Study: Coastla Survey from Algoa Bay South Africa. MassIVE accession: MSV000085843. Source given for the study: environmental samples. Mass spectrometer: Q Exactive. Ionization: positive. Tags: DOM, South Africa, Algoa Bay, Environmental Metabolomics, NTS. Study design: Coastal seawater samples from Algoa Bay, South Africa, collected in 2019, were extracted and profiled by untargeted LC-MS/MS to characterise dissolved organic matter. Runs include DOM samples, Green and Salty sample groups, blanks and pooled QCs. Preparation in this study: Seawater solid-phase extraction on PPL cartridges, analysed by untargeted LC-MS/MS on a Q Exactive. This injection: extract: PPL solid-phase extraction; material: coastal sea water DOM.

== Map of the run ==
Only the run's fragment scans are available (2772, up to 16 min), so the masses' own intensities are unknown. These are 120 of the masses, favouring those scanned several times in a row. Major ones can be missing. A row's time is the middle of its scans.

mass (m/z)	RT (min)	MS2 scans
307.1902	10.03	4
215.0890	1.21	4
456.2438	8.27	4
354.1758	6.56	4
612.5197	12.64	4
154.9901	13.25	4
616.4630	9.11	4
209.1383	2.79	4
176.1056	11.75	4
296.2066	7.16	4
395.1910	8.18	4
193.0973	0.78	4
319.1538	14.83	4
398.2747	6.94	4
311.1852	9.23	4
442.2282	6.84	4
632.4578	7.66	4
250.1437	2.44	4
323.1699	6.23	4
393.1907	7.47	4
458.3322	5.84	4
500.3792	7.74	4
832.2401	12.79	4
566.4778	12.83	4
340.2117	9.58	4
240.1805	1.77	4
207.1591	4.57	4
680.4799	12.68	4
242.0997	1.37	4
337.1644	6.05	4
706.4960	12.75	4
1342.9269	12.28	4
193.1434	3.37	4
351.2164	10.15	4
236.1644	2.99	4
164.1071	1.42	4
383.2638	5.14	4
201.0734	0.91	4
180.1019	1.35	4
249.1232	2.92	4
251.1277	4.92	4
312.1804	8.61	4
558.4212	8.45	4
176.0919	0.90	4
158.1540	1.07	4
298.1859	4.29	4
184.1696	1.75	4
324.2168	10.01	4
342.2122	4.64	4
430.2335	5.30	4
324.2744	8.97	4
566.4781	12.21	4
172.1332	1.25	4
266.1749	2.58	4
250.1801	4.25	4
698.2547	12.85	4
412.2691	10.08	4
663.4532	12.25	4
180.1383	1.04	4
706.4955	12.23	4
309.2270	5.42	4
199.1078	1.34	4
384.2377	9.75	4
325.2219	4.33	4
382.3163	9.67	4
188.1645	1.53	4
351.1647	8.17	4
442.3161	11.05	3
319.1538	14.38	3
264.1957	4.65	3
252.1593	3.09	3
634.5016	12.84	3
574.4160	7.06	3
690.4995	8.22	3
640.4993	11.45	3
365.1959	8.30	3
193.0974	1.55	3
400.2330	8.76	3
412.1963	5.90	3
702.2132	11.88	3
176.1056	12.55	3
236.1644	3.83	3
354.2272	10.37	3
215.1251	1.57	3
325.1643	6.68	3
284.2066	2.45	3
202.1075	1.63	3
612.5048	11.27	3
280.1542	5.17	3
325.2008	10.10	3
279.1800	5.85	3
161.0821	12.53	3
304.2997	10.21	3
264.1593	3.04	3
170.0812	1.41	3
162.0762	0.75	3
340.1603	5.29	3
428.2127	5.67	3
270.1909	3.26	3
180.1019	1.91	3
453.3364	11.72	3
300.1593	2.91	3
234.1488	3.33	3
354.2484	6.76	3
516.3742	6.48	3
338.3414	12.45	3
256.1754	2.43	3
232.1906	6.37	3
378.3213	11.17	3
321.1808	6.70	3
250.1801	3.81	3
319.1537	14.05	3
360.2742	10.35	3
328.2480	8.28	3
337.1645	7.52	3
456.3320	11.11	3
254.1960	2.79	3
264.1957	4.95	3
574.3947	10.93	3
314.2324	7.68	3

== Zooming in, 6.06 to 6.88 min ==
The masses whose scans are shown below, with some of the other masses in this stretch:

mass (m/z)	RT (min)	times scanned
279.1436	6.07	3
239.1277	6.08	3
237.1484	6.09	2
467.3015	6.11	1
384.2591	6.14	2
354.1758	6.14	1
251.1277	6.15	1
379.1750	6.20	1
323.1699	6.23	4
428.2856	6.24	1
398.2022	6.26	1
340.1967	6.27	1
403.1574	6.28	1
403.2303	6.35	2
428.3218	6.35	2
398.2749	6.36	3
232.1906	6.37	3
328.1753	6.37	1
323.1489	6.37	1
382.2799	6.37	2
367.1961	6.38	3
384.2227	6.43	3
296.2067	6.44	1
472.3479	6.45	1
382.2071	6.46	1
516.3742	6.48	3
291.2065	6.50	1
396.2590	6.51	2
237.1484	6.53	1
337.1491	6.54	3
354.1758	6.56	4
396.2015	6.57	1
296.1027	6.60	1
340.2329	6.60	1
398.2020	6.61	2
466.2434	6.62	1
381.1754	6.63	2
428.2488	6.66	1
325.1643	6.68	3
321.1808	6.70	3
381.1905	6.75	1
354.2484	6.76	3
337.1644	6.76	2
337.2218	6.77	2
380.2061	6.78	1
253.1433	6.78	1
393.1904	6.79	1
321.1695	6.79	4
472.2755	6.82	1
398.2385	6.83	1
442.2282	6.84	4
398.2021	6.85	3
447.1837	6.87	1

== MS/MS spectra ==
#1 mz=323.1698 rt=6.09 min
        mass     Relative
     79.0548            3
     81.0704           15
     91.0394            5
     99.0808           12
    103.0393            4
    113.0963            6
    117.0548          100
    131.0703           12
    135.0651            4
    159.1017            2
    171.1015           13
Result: Tentative composition C14H27O8+.
Peak formulas, by exact mass:
- 171.1015 = C9H15O3+ loss of C5H12O5
- 131.0703 = C6H11O3+ loss of C8H16O5
- 117.0548 = C5H9O3+
- 113.0963 = C7H13O+
- 103.0393 = C4H7O3+
- 99.0808 = C6H11O+
- 91.0394 = C3H7O3+
- 81.0704 = C6H9+

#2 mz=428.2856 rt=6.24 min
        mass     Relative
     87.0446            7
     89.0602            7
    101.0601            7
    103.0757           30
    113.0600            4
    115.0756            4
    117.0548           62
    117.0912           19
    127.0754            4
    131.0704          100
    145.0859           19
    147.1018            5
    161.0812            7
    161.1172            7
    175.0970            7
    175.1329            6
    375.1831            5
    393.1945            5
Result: C19H42NO9+; most likely C19H38O9 as [M+NH4]+. No structure assigned.
Possible structures for C19H38O9 [M+NH4]+ (probability):
- COC(=O)CCOCCOCCOCCOCCOCCOCCOC(C)C: 18%
- CCOCCOCCOCCOCCOCCOCCOCCC(=O)OCC: 14%
- other: 68%
Peak formulas, by exact mass:
- 175.1329 = C9H19O3+
- 175.0970 = C8H15O4+
- 161.1172 = C8H17O3+
- 161.0812 = C7H13O4+
- 147.1018 = C7H15O3+
- 131.0704 = C6H11O3+
- 127.0754 = C7H11O2+
- 117.0912 = C6H13O2+
- 117.0548 = C5H9O3+
- 115.0756 = C6H11O2+
- 113.0600 = C6H9O2+
- 103.0757 = C5H11O2+
- 101.0601 = C5H9O2+
- 89.0602 = C4H9O2+
- 87.0446 = C4H7O2+

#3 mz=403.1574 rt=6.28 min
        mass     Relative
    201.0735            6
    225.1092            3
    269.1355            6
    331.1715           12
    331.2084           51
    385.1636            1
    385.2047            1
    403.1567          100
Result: Tentative composition C16H28NaO10+. This ion alone may not settle the call.

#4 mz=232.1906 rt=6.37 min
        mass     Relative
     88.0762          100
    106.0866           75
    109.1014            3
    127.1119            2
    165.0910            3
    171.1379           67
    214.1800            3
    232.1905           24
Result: C12H26NO3+; most likely C12H25NO3 as [M+H]+. No structure assigned.
Possible structures for C12H25NO3 [M+H]+ (probability):
- N,N-bis(2-hydroxyethyl)octanamide, CCCCCCCC(=O)N(CCO)CCO: 41%
- 2-(2-hydroxyethylamino)ethyl octanoate, CCCCCCCC(=O)OCCNCCO: 20%
- other: 39%
Peak formulas, by exact mass:
- 232.1905 = C12H26NO3+ (precursor)
- 171.1379 = C10H19O2+ loss of C2H7NO
- 106.0866 = C4H12NO2+ loss of C8H14O
- 88.0762 = C4H10NO+ loss of C8H16O2

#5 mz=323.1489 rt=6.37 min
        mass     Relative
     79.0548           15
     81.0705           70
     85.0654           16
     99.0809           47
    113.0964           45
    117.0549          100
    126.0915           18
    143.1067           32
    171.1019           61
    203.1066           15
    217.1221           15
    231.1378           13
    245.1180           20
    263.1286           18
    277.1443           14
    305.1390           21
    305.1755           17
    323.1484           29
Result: C17H23O6+; most likely C17H22O6 as [M+H]+. No structure assigned.
Peak formulas, by exact mass:
- 323.1484 = C17H23O6+ (precursor)
- 305.1390 = C17H21O5+ loss of H2O
- 277.1443 = C16H21O4+ loss of CH2O2
- 263.1286 = C15H19O4+ loss of C2H4O2
- 245.1180 = C15H17O3+ loss of C2H6O3
- 231.1378 = C15H19O2+ loss of C2H4O4
- 217.1221 = C14H17O2+ loss of C3H6O4
- 203.1066 = C13H15O2+ loss of C4H8O4
- 171.1019 = C9H15O3+ loss of C8H8O3
- 143.1067 = C8H15O2+ loss of C9H8O4
- 117.0549 = C5H9O3+
- 113.0964 = C7H13O+
- 99.0809 = C6H11O+
- 85.0654 = C5H9O+
- 81.0705 = C6H9+
- 79.0548 = C6H7+

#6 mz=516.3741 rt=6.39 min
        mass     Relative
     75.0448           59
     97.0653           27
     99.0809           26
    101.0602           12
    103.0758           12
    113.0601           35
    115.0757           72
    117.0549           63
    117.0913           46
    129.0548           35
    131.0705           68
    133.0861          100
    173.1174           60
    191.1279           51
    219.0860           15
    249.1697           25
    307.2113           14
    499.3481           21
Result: C24H54NO10+; most likely C24H50O10 as [M+NH4]+. No structure assigned.
Peak formulas, by exact mass:
- 499.3481 = C24H51O10+ loss of NH3
- 249.1697 = C12H25O5+
- 219.0860 = C9H15O6+
- 191.1279 = C9H19O4+
- 173.1174 = C9H17O3+
- 131.0705 = C6H11O3+
- 129.0548 = C6H9O3+
- 117.0913 = C6H13O2+
- 117.0549 = C5H9O3+
- 115.0757 = C6H11O2+
- 113.0601 = C6H9O2+
- 103.0758 = C5H11O2+
- 101.0602 = C5H9O2+
- 99.0809 = C6H11O+
- 97.0653 = C6H9O+
- 75.0448 = C3H7O2+

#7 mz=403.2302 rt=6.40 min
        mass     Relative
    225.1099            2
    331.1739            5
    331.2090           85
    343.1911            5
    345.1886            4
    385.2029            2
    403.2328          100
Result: C18H36NaO8+; most likely C18H36O8 as [M+Na]+. No structure assigned. Likely class: Carboxylic acids and derivatives.
Possible structures for C18H36O8 [M+Na]+ (probability):
- CCC(C)COCCOCCOCCOCCOCCOCCC(=O)O: 27%
- CCCCCOCCOCCOCCOCCOCCOCCC(=O)O: 22%
- CC(O)COC(C)COC(C)COC(C)COC(C)COCCC(=O)O: 5%
- other: 46%
Peak formulas, by exact mass:
- 403.2328 = C18H36NaO8+ (precursor)
- 345.1886 = C15H30NaO7+ loss of C3H6O
- 331.2090 = C15H32NaO6+ loss of C3H4O2
- 331.1739 = C14H28NaO7+ loss of C4H8O

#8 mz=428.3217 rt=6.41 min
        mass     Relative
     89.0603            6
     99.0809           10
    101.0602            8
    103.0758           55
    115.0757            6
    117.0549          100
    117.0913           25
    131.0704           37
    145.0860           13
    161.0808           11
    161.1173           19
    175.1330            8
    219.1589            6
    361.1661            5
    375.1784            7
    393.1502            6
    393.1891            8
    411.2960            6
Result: C20H46NO8+; most likely C20H42O8 as [M+NH4]+. No structure assigned.
Peak formulas, by exact mass:
- 411.2960 = C20H43O8+ loss of NH3
- 219.1589 = C11H23O4+
- 175.1330 = C9H19O3+
- 161.1173 = C8H17O3+
- 161.0808 = C7H13O4+
- 131.0704 = C6H11O3+
- 117.0913 = C6H13O2+
- 117.0549 = C5H9O3+
- 115.0757 = C6H11O2+
- 103.0758 = C5H11O2+
- 101.0602 = C5H9O2+
- 99.0809 = C6H11O+
- 89.0603 = C4H9O2+

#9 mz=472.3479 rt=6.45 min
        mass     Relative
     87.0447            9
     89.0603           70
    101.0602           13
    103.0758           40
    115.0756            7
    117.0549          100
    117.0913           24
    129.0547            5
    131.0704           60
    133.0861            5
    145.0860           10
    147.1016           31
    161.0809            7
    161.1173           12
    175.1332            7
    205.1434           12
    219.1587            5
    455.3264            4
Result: C22H50NO9+; most likely C22H46O9 as [M+NH4]+. No structure assigned.
Peak formulas, by exact mass:
- 219.1587 = C11H23O4+
- 205.1434 = C10H21O4+
- 175.1332 = C9H19O3+
- 161.1173 = C8H17O3+
- 161.0809 = C7H13O4+
- 147.1016 = C7H15O3+
- 131.0704 = C6H11O3+
- 129.0547 = C6H9O3+
- 117.0913 = C6H13O2+
- 117.0549 = C5H9O3+
- 115.0756 = C6H11O2+
- 103.0758 = C5H11O2+
- 101.0602 = C5H9O2+
- 89.0603 = C4H9O2+
- 87.0447 = C4H7O2+

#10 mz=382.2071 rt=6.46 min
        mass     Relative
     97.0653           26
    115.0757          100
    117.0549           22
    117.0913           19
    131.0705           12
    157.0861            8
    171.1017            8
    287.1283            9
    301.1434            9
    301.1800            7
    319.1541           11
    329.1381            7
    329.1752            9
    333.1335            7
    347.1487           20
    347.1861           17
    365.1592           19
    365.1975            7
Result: Fragments with one fitting formula: 171.1017 C9H15O3+, 157.0861 C8H13O3+, 131.0705 C6H11O3+, 117.0913 C6H13O2+, 117.0549 C5H9O3+, 115.0757 C6H11O2+, 97.0653 C6H9O+. Formula candidates: C16H32NO9+ 0.33.

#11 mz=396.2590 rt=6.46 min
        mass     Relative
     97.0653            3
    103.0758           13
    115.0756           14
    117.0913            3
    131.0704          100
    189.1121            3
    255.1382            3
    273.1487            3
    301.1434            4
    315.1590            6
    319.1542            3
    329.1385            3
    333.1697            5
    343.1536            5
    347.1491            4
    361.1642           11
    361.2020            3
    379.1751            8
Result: Tentative composition C18H38NO8+.
Peak formulas, by exact mass:
- 131.0704 = C6H11O3+
- 115.0756 = C6H11O2+
- 103.0758 = C5H11O2+

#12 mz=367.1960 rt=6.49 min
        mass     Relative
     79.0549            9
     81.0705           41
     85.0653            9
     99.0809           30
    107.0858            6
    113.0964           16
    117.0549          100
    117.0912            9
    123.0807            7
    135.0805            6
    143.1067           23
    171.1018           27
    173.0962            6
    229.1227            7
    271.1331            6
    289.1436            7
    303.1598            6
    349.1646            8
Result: C16H31O9+; most likely C16H30O9 as [M+H]+. No structure assigned.
Peak formulas, by exact mass:
- 173.0962 = C12H13O+
- 171.1018 = C9H15O3+ loss of C7H16O6
- 143.1067 = C8H15O2+
- 123.0807 = C8H11O+
- 117.0912 = C6H13O2+
- 117.0549 = C5H9O3+
- 113.0964 = C7H13O+
- 107.0858 = C8H11+
- 99.0809 = C6H11O+
- 85.0653 = C5H9O+
- 81.0705 = C6H9+
- 79.0549 = C6H7+

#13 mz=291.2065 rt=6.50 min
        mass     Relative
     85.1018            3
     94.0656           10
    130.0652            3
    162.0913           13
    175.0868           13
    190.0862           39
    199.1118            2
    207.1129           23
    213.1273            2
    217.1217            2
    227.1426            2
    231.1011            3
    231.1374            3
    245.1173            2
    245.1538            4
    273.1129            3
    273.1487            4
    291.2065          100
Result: C17H27N2O2+; most likely C17H26N2O2 as [M+H]+. No structure assigned.
Peak formulas, by exact mass:
- 291.2065 = C17H27N2O2+ (precursor)
- 245.1538 = C16H21O2+ loss of CH6N2
- 231.1374 = C15H19O2+ loss of C2H8N2
- 227.1426 = C16H19O+
- 217.1217 = C14H17O2+ loss of C3H10N2
- 213.1273 = C15H17O+
- 207.1129 = C11H15N2O2+ loss of C6H12
- 199.1118 = C14H15O+
- 190.0862 = C11H12NO2+ loss of C6H15N
- 175.0868 = C10H11N2O+ loss of C7H16O
- 162.0913 = C10H12NO+ loss of C7H15NO
- 130.0652 = C9H8N+ loss of C8H19NO2
- 94.0656 = C6H8N+ loss of C11H19NO2
- 85.1018 = C6H13+

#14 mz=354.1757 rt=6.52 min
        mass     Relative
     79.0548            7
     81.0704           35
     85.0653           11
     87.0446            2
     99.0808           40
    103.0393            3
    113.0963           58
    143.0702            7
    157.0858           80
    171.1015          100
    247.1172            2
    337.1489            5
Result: C14H28NO9+; most likely C14H24O9 as [M+NH4]+. No structure assigned.
Peak formulas, by exact mass:
- 337.1489 = C14H25O9+ loss of NH3
- 171.1015 = C9H15O3+ loss of C5H13NO6
- 157.0858 = C8H13O3+ loss of C6H15NO6
- 143.0702 = C7H11O3+
- 113.0963 = C7H13O+
- 99.0808 = C6H11O+
- 85.0653 = C5H9O+
- 81.0704 = C6H9+
- 79.0548 = C6H7+

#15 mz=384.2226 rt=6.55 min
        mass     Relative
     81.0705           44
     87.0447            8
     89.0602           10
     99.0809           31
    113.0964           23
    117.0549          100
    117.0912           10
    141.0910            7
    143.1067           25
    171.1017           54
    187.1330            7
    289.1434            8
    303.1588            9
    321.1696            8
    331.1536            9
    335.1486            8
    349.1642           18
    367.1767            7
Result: Appears at about the same time as scan 12, and together they fit one molecule, C16H30O9, as [M+H]+ there and [M+NH4]+ here. So this ion is probably C16H34NO9+.
Peak formulas, by exact mass:
- 187.1330 = C10H19O3+ loss of C6H15NO6
- 171.1017 = C9H15O3+
- 143.1067 = C8H15O2+
- 141.0910 = C8H13O2+
- 117.0912 = C6H13O2+
- 117.0549 = C5H9O3+
- 113.0964 = C7H13O+
- 99.0809 = C6H11O+
- 89.0602 = C4H9O2+
- 87.0447 = C4H7O2+
- 81.0705 = C6H9+

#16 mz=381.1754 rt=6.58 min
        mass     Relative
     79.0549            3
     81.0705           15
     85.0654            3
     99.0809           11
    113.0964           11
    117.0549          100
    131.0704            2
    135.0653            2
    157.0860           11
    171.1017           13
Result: C16H29O10+; most likely C16H28O10 as [M+H]+. No structure assigned.
Peak formulas, by exact mass:
- 171.1017 = C9H15O3+
- 157.0860 = C8H13O3+
- 117.0549 = C5H9O3+
- 113.0964 = C7H13O+
- 99.0809 = C6H11O+
- 81.0705 = C6H9+

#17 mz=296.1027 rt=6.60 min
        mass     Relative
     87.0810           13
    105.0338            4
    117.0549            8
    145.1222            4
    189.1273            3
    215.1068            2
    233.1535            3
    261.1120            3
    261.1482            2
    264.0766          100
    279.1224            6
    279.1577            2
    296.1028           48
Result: [M+H]+ of C16H13N3O3: Mebendazole, COC(=O)Nc1nc2ccc(C(=O)c3ccccc3)cc2[nH]1. Likely class: Benzene and substituted derivatives.
Possible structures for C16H13N3O3 [M+H]+ (probability):
- Mebendazole, COC(=O)Nc1nc2ccc(C(=O)c3ccccc3)cc2[nH]1: 100%
- other: 0%
Peak formulas, by exact mass:
- 296.1028 = C16H14N3O3+ (precursor)
- 264.0766 = C15H10N3O2+ loss of CH4O

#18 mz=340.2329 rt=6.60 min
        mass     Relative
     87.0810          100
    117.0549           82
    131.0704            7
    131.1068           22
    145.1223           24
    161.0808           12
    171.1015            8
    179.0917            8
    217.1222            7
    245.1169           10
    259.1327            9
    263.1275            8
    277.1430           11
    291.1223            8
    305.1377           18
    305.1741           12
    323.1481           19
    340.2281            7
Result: Fragments with one fitting formula: 145.1223 C8H17O2+, 131.1068 C7H15O2+, 131.0704 C6H11O3+, 117.0549 C5H9O3+.

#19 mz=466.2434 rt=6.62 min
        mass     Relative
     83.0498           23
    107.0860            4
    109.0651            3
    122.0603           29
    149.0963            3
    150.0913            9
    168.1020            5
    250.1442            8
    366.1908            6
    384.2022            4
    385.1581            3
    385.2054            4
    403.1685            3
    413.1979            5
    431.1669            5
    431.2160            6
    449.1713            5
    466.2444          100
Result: Tentative composition C24H36NO8+.
Peak formulas, by exact mass:
- 466.2444 = C24H36NO8+ (precursor)
- 384.2022 = C19H30NO7+ loss of C5H6O
- 366.1908 = C19H28NO6+ loss of C5H8O2
- 250.1442 = C14H20NO3+
- 168.1020 = C9H14NO2+
- 150.0913 = C9H12NO+
- 149.0963 = C10H13O+
- 122.0603 = C7H8NO+
- 109.0651 = C7H9O+
- 107.0860 = C8H11+
- 83.0498 = C5H7O+

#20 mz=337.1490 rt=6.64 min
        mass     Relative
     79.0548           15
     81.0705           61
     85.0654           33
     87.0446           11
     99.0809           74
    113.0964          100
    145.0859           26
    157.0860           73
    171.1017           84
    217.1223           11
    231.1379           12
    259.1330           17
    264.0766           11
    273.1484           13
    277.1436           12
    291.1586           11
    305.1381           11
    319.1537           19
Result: Appears at about the same time as scan 14, and the two masses fit one molecule, C14H24O9, as [M+NH4]+ there and [M+H]+ here. The ion is then C14H25O9+.
Peak formulas, by exact mass:
- 171.1017 = C9H15O3+ loss of C5H10O6
- 157.0860 = C8H13O3+ loss of C6H12O6
- 113.0964 = C7H13O+
- 99.0809 = C6H11O+
- 87.0446 = C4H7O2+
- 85.0654 = C5H9O+
- 81.0705 = C6H9+
- 79.0548 = C6H7+

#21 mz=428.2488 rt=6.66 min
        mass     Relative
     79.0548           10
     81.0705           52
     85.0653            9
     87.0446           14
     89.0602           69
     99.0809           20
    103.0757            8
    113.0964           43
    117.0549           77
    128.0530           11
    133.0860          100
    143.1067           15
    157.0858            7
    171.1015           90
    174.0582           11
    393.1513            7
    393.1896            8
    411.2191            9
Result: Tentative composition C18H38NO10+.
Peak formulas, by exact mass:
- 171.1015 = C9H15O3+
- 157.0858 = C8H13O3+
- 143.1067 = C8H15O2+
- 117.0549 = C5H9O3+
- 113.0964 = C7H13O+
- 103.0757 = C5H11O2+
- 99.0809 = C6H11O+
- 89.0602 = C4H9O2+
- 87.0446 = C4H7O2+
- 85.0653 = C5H9O+
- 81.0705 = C6H9+
- 79.0548 = C6H7+

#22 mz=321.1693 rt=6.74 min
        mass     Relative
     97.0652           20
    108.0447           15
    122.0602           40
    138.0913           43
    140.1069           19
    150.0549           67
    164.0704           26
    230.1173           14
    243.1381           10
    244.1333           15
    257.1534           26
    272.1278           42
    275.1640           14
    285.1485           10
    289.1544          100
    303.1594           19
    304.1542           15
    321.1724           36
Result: Composition C18H25O5+; not identified further. This scan alone may not settle the call. Much of the strong signal is not assigned to this ion.

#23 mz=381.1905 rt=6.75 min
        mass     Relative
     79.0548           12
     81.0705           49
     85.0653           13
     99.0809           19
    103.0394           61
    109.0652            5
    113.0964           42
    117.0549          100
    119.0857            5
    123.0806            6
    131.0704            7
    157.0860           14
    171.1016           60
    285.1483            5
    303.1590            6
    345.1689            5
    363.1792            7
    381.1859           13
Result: C20H29O7+; most likely C20H28O7 as [M+H]+. No structure assigned.
Peak formulas, by exact mass:
- 345.1689 = C20H25O5+ loss of 2 H2O
- 303.1590 = C18H23O4+ loss of C2H6O3
- 285.1483 = C18H21O3+
- 171.1016 = C9H15O3+
- 157.0860 = C8H13O3+
- 131.0704 = C6H11O3+
- 123.0806 = C8H11O+
- 119.0857 = C9H11+
- 117.0549 = C5H9O3+
- 113.0964 = C7H13O+
- 109.0652 = C7H9O+
- 103.0394 = C4H7O3+
- 99.0809 = C6H11O+
- 85.0653 = C5H9O+
- 81.0705 = C6H9+
- 79.0548 = C6H7+

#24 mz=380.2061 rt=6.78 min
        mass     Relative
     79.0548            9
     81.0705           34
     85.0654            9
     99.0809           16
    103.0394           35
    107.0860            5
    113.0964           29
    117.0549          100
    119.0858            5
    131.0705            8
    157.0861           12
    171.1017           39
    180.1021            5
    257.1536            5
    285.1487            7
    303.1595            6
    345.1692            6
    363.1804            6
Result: Tentative composition C20H30NO6+.
Peak formulas, by exact mass:
- 363.1804 = C20H27O6+ loss of NH3
- 345.1692 = C20H25O5+ loss of H2O + NH3
- 303.1595 = C18H23O4+ loss of C2H7NO2
- 285.1487 = C18H21O3+
- 257.1536 = C17H21O2+ loss of C3H9NO4
- 180.1021 = C10H14NO2+
- 171.1017 = C9H15O3+
- 157.0861 = C8H13O3+
- 131.0705 = C6H11O3+
- 119.0858 = C9H11+
- 117.0549 = C5H9O3+
- 113.0964 = C7H13O+
- 107.0860 = C8H11+
- 103.0394 = C4H7O3+
- 99.0809 = C6H11O+
- 85.0654 = C5H9O+
- 81.0705 = C6H9+
- 79.0548 = C6H7+

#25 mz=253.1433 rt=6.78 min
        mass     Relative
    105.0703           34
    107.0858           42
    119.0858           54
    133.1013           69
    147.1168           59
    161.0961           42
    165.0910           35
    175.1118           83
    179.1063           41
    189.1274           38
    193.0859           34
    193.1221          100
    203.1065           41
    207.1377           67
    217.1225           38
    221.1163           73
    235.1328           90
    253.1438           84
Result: Level 3: related to the [M+H-H2O]+ ion of artemisinin, CC1CCC2C(C)C(=O)OC3OC4(C)CCC1C32OO4, with -C (-12.0000 Da). Ion formula C14H21O4+. The scaffold is a hypothesis.
Peak formulas, by exact mass:
- 253.1438 = C14H21O4+ (precursor)
- 235.1328 = C14H19O3+ loss of H2O
- 217.1225 = C14H17O2+ loss of 2 H2O
- 207.1377 = C13H19O2+ loss of CH2O2
- 193.1221 = C12H17O2+ loss of C2H4O2
- 189.1274 = C13H17O+ loss of CH2O2 + H2O
- 179.1063 = C11H15O2+ loss of C3H6O2
- 175.1118 = C12H15O+ loss of C2H6O3
- 165.0910 = C10H13O2+ loss of C4H8O2
- 161.0961 = C11H13O+ loss of C3H8O3
- 147.1168 = C11H15+ loss of C3H6O4
- 119.0858 = C9H11+ loss of C5H10O4
- 107.0858 = C8H11+ loss of C6H10O4
- 105.0703 = C8H9+ loss of C6H12O4

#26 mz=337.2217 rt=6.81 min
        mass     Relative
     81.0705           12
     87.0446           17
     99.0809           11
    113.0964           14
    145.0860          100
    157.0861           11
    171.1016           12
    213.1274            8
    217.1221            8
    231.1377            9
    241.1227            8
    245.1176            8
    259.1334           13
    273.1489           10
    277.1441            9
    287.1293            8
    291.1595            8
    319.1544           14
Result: Tentative composition C16H33O7+. This ion alone may not settle the call.
Peak formulas, by exact mass:
- 171.1016 = C9H15O3+
- 157.0861 = C8H13O3+
- 113.0964 = C7H13O+
- 99.0809 = C6H11O+
- 87.0446 = C4H7O2+
- 81.0705 = C6H9+

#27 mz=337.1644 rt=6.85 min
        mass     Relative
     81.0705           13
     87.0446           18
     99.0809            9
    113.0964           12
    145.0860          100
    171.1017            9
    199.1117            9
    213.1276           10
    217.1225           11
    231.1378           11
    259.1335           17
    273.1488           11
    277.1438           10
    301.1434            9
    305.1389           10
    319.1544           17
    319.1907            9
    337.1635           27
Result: C18H25O6+; most likely C18H24O6 as [M+H]+. No structure assigned.
Peak formulas, by exact mass:
- 337.1635 = C18H25O6+ (precursor)
- 319.1544 = C18H23O5+ loss of H2O
- 305.1389 = C17H21O5+ loss of CH4O
- 301.1434 = C18H21O4+ loss of 2 H2O
- 277.1438 = C16H21O4+ loss of C2H4O2
- 273.1488 = C17H21O3+ loss of CH2O2 + H2O
- 259.1335 = C16H19O3+ loss of C2H6O3
- 231.1378 = C15H19O2+ loss of C3H6O4
- 217.1225 = C14H17O2+ loss of C4H8O4
- 213.1276 = C15H17O+ loss of C3H8O5
- 199.1117 = C14H15O+ loss of C4H10O5
- 171.1017 = C9H15O3+ loss of C9H10O3
- 113.0964 = C7H13O+
- 99.0809 = C6H11O+
- 87.0446 = C4H7O2+
- 81.0705 = C6H9+

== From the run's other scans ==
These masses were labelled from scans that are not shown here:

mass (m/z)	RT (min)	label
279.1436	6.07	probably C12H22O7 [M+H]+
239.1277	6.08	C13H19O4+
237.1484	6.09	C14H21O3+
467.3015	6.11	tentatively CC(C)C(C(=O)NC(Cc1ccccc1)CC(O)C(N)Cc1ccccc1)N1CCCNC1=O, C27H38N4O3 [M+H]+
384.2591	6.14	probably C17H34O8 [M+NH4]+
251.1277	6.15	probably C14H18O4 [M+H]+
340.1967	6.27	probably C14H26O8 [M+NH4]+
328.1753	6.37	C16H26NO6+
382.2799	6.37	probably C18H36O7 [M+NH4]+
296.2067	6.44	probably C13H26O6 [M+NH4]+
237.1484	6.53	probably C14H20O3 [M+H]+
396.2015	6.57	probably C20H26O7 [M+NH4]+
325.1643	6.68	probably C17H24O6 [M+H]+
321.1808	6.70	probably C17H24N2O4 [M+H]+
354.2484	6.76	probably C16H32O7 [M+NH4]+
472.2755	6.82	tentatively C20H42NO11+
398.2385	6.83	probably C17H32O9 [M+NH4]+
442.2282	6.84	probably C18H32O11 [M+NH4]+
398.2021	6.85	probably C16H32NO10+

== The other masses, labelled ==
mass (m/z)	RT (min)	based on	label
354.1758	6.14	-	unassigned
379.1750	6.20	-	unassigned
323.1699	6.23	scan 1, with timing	probably [M+H]+ of the molecule that gives 340.1967 (C14H26O8)
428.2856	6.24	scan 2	probably C19H38O9 [M+NH4]+
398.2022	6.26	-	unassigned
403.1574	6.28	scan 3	tentatively C16H28NaO10+
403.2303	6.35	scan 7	probably C18H36O8 [M+Na]+
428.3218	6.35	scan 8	probably C20H42O8 [M+NH4]+
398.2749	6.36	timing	probably [M+NH4]+ of the molecule that gives 403.2303 (C18H36O8)
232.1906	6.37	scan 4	probably C12H25NO3 [M+H]+
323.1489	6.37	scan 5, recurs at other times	probably C17H22O6 [M+H]+ (perhaps background, or a peak's tail)
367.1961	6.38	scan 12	probably C16H30O9 [M+H]+
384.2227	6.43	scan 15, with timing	probably [M+NH4]+ of the molecule that gives 367.1961 (C16H30O9)
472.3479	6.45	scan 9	probably C22H46O9 [M+NH4]+
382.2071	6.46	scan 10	unassigned
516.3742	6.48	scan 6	probably C24H50O10 [M+NH4]+
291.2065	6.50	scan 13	probably C17H26N2O2 [M+H]+
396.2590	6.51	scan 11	tentatively C18H38NO8+
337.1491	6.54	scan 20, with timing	probably [M+H]+ of the molecule that gives 354.1758 (C14H24O9)
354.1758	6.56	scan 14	probably C14H24O9 [M+NH4]+
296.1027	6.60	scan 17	Mebendazole, C16H13N3O3 [M+H]+
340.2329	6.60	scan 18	unassigned
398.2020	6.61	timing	probably [M+NH4]+ of the molecule that gives 381.1754 (C16H28O10)
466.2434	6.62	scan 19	tentatively C24H36NO8+
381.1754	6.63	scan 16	probably C16H28O10 [M+H]+
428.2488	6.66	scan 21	tentatively C18H38NO10+
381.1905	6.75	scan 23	probably C20H28O7 [M+H]+
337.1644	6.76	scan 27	probably C18H24O6 [M+H]+
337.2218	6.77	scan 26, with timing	probably [M+H]+ of the molecule that gives 354.2484 (C16H32O7)
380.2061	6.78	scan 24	tentatively C20H30NO6+
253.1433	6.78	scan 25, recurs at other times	C14H21O4+ (perhaps background, or a peak's tail)
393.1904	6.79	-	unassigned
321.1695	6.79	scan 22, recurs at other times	probably C18H25O5+ (the spectrum may be mixed) (perhaps background, or a peak's tail)
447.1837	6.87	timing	probably [M+Na]+ of the molecule that gives 442.2282 (C18H32O11)

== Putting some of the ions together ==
- At 6.27 min, 2 masses probably come from one molecule, C14H26O8: 340.1967 [M+NH4]+ and 323.1699 [M+H]+.
- At 6.35 min, 2 masses probably come from one molecule, C18H36O8: 403.2303 [M+Na]+ and 398.2749 [M+NH4]+.
- At 6.38 min, 2 masses probably come from one molecule, C16H30O9: 367.1961 [M+H]+ and 384.2227 [M+NH4]+.
- At 6.56 min, 2 masses probably come from one molecule, C14H24O9: 354.1758 [M+NH4]+ and 337.1491 [M+H]+.
- At 6.63 min, 2 masses probably come from one molecule, C16H28O10: 381.1754 [M+H]+ and 398.2020 [M+NH4]+.
- At 6.76 min, 2 masses probably come from one molecule, C16H32O7: 354.2484 [M+NH4]+ and 337.2218 [M+H]+.
- At 6.84 min, 2 masses probably come from one molecule, C18H32O11: 442.2282 [M+NH4]+ and 447.1837 [M+Na]+.